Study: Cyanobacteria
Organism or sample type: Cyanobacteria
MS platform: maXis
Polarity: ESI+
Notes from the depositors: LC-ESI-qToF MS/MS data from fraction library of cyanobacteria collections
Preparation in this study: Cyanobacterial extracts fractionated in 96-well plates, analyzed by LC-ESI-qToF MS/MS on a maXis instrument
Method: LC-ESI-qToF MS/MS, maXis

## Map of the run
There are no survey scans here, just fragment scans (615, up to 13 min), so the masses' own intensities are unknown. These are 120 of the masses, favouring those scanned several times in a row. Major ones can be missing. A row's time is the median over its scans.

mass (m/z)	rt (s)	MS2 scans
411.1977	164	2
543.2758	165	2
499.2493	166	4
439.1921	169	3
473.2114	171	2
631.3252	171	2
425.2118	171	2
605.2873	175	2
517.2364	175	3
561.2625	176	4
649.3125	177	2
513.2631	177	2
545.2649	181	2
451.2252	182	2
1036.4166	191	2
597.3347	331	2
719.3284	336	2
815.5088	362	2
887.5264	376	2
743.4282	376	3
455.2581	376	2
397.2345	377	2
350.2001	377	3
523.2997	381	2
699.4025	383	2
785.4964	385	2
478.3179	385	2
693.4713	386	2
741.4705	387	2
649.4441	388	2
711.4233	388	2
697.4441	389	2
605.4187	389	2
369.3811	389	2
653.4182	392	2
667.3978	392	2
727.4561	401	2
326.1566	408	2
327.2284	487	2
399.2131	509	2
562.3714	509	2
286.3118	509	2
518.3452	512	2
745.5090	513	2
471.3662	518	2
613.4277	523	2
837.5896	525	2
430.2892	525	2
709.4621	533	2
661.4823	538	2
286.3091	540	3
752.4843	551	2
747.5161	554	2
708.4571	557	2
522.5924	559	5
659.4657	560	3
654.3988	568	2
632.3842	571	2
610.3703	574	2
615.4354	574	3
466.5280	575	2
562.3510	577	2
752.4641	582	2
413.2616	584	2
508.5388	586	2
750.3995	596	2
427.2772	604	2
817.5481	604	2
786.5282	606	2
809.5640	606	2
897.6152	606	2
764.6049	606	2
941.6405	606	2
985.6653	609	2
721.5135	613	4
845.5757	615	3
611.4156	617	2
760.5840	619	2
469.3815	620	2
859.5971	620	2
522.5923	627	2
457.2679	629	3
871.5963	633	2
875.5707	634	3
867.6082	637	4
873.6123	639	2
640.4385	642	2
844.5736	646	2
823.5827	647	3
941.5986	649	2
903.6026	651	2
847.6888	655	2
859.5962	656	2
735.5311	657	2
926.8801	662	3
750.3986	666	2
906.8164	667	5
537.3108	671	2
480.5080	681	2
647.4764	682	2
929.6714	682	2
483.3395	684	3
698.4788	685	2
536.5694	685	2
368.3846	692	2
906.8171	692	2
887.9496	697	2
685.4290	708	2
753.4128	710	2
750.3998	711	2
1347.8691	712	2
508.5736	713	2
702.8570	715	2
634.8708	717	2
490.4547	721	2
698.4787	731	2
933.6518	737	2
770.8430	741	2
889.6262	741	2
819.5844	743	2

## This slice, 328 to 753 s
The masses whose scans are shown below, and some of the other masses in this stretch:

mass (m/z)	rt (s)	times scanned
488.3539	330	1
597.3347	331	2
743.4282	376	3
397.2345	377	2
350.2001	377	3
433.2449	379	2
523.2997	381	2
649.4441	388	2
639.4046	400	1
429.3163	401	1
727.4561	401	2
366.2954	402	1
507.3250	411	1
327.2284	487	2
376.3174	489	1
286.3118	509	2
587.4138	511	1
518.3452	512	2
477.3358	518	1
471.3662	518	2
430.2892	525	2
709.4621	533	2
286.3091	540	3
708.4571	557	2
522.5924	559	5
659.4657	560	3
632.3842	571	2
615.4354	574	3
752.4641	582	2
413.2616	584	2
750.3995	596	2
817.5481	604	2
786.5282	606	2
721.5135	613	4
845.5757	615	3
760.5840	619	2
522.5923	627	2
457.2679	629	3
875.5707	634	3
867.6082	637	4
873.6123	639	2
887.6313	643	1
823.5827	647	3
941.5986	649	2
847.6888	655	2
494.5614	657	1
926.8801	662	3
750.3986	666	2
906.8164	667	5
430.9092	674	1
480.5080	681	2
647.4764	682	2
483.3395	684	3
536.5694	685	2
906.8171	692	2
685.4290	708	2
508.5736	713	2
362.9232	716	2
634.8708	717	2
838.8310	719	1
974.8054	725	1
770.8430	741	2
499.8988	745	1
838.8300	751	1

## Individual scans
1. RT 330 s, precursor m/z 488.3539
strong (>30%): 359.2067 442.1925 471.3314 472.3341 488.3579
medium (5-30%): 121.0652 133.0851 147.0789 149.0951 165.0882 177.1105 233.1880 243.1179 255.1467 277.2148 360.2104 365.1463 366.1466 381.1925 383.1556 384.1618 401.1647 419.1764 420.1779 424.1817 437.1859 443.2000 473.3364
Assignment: [M+NH4]+ of C26H46O7, probably CC(C)(C)CC(C)(C)c1ccc(OCCOCCOCCOCCOCCOCCO)cc1. Confidence 0.70. Likely class: Benzene and substituted derivatives. A better scan would help confirm this.
Candidates for C26H46O7 [M+NH4]+, with the chance of each:
  CC(C)(C)CC(C)(C)c1ccc(OCCOCCOCCOCCOCCOCCO)cc1, p=0.70
  none of these, p=0.30
Peak assignments:
  121.0652 = C8H9O+
  147.0789 = C10H11O+
  149.0951 = C10H13O+
  233.1880 = C16H25O+
  359.2067 = C18H31O7+
  471.3314 = C26H47O7+ (loss of NH3)
  488.3579 = precursor

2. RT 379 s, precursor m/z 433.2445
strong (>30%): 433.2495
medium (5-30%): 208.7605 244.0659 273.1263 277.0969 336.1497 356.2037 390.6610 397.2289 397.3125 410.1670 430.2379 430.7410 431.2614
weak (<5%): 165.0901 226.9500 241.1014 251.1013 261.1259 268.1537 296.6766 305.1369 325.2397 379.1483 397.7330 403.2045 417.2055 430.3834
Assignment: Ion formula probably C23H29N8O+.

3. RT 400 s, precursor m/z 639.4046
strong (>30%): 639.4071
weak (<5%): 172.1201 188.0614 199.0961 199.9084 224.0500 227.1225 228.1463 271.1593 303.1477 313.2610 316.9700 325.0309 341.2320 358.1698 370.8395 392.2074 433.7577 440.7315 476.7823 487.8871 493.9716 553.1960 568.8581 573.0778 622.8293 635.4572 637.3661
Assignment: Ion formula probably C33H60NaO10+. Another ion of the same compound would help confirm this.

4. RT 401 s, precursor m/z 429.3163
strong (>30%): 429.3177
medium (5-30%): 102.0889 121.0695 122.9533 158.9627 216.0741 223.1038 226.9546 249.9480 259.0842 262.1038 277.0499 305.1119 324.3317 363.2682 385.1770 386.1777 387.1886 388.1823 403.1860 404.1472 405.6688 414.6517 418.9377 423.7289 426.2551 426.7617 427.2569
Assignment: Ion formula probably C22H46NaO6+. Another ion of the same compound would help confirm this.

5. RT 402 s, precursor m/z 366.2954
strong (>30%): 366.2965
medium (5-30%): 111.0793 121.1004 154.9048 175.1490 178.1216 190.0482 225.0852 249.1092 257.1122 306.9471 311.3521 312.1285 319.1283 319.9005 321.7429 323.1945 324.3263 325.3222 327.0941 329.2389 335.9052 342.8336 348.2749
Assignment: Ion formula probably C20H41NNaO3+. Another ion of the same compound would help confirm this.

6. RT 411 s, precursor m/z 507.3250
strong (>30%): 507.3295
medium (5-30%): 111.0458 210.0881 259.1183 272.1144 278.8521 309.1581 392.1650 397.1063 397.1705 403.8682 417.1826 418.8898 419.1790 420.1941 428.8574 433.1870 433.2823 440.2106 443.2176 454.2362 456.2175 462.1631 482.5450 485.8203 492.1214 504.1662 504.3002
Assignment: Ion formula probably C27H48NaO7+. Another ion of the same compound would help confirm this.

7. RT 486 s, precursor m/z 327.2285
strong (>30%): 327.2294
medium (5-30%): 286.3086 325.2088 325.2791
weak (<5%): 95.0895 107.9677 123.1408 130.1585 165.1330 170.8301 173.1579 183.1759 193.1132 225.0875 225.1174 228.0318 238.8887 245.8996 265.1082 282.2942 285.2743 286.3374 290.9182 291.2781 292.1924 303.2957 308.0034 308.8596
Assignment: Ion formula probably C20H32NaO2+. Another ion of the same compound would help confirm this.

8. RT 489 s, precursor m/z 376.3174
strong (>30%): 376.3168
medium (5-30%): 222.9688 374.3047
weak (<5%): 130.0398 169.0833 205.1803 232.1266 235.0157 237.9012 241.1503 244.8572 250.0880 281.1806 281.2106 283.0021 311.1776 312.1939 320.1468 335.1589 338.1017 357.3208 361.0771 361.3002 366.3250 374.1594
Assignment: Ion formula probably C22H43NNaO2+. Another ion of the same compound would help confirm this.

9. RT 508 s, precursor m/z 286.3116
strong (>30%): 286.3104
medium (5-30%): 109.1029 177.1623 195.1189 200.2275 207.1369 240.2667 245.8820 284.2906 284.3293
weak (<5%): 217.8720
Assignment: Ion formula probably C18H40NO+. A better scan would help confirm this.

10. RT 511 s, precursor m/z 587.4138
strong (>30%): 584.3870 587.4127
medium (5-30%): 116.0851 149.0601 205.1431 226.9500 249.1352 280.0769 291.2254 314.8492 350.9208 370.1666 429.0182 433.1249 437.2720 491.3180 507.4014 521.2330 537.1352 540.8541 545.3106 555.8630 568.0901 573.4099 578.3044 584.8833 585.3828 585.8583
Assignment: Ion formula probably C30H60NaO9+. Another ion of the same compound would help confirm this.

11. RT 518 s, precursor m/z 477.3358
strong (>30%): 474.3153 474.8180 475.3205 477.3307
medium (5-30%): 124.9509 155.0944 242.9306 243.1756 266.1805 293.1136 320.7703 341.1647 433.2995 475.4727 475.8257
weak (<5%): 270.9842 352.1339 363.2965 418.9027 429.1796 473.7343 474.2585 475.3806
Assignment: Ion formula probably C30H46NaO3+. Another ion of the same compound would help confirm this. Some main peaks are unassigned, so the spectrum may be mixed.

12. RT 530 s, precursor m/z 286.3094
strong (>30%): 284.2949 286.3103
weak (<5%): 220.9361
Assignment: Ion formula probably C18H40NO+. A better scan would help confirm this.

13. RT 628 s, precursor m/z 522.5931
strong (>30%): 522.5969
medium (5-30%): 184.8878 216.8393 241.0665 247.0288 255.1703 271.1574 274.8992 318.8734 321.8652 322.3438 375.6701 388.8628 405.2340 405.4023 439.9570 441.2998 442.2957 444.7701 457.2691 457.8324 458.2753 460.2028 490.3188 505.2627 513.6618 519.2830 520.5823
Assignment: Ion formula probably C36H76N+. A better scan would help confirm this.

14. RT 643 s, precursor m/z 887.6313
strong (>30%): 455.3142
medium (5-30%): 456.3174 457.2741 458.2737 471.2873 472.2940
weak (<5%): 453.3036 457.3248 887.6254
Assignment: Ion formula probably C54H88NaO8+. A better scan would help confirm this. Confidence 0.80.
Peak assignments:
  453.3036 = C29H41O4+
  457.3248 = C27H46NaO4+

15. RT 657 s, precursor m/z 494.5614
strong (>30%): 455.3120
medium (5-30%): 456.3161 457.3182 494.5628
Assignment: Ion formula probably C34H72N+. Some main peaks are unassigned, so the spectrum may be mixed.

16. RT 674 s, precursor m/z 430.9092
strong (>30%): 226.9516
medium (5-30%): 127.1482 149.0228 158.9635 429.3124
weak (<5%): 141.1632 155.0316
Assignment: Reads as inorganic or metal-containing ion. Confidence 0.80.

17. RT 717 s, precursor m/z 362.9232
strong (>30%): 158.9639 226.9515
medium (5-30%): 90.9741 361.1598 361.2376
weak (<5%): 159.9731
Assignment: Reads as salt cluster ion. Confidence 0.80.

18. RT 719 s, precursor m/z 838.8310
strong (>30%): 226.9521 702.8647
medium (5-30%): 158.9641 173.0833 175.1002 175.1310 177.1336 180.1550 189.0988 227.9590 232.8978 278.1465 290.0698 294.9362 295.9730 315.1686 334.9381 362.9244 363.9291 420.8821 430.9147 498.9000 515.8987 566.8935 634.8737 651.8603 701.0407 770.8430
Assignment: Probably not a sample metabolite as such: salt cluster ion, C12H8O20F6Na11+. A better scan would help confirm this. Confidence 0.78.

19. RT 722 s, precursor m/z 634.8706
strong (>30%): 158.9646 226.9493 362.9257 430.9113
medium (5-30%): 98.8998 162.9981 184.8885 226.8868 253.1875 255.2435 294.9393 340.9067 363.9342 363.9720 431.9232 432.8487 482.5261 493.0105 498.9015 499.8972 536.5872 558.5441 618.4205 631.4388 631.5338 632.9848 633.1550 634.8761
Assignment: Reads as inorganic or metal-containing ion. A better scan would help confirm this. Confidence 0.56.

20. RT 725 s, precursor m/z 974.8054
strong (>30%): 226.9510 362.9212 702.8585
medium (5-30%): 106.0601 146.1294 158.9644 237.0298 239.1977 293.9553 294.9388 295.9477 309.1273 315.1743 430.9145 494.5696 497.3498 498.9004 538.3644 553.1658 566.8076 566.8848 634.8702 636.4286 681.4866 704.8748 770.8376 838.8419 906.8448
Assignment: Probably not a sample metabolite as such: salt cluster ion, C14H14O28Na15+. A better scan would help confirm this. Confidence 0.69.

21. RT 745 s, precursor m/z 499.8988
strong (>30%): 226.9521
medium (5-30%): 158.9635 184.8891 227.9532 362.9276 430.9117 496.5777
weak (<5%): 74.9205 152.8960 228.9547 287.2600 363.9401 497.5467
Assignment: Reads as inorganic or metal-containing ion. Confidence 0.80.

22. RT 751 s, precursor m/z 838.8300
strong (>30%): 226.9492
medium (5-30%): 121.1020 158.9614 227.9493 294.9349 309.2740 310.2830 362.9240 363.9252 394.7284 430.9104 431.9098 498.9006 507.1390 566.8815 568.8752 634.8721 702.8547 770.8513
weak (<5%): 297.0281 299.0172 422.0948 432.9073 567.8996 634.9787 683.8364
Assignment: Probably not a sample metabolite as such: salt cluster ion, C12H8O20F6Na11+. A better scan would help confirm this. Confidence 0.61.

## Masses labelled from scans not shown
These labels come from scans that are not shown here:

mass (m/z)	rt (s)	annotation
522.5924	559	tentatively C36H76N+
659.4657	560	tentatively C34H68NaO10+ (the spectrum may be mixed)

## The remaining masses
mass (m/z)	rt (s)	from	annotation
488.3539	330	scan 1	likely CC(C)(C)CC(C)(C)c1ccc(OCCOCCOCCOCCOCCOCCO)cc1, C26H46O7 [M+NH4]+, usually a lab contaminant
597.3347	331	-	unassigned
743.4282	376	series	probably an ethoxylated polymer, in a series with steps of C2H4O
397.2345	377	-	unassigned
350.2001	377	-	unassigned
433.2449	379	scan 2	tentatively C23H29N8O+
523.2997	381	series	probably an ethoxylated polymer, in a series with steps of C2H4O
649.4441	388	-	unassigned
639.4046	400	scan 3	tentatively C33H60NaO10+
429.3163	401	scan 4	tentatively C22H46NaO6+
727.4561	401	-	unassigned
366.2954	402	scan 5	tentatively C20H41NNaO3+
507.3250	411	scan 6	tentatively C27H48NaO7+
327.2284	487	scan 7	tentatively C20H32NaO2+
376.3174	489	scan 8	tentatively C22H43NNaO2+
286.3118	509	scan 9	tentatively C18H40NO+
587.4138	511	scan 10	tentatively C30H60NaO9+
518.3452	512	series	probably an ethoxylated polymer, in a series with steps of C2H4O
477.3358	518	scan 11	tentatively C30H46NaO3+ (the spectrum may be mixed)
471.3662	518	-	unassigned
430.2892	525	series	probably an ethoxylated polymer, in a series with steps of C2H4O
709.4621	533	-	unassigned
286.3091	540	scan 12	tentatively C18H40NO+
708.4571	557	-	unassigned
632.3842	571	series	probably an ethoxylated polymer, in a series with steps of C2H4O
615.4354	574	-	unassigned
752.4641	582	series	probably an ethoxylated polymer, in a series with steps of C2H4O
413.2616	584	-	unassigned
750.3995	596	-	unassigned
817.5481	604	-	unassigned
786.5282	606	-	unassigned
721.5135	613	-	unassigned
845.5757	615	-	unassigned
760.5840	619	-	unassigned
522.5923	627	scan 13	tentatively C36H76N+
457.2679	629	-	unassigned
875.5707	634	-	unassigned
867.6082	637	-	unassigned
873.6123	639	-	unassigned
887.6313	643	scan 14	tentatively C54H88NaO8+
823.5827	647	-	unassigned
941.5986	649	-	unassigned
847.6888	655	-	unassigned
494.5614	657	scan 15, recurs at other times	tentatively C34H72N+ (the spectrum may be mixed) (perhaps background, or a peak's tail)
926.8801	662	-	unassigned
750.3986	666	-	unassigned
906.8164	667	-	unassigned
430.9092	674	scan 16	probably an inorganic or metal-containing ion
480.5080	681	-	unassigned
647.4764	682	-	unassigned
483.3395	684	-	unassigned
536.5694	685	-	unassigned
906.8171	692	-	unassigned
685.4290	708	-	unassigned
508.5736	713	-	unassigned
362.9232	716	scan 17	probably a salt cluster ion
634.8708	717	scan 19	probably an inorganic or metal-containing ion
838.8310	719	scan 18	probably a salt cluster ion
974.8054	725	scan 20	probably a salt cluster ion
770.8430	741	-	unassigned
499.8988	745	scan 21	probably an inorganic or metal-containing ion
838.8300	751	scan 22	probably a salt cluster ion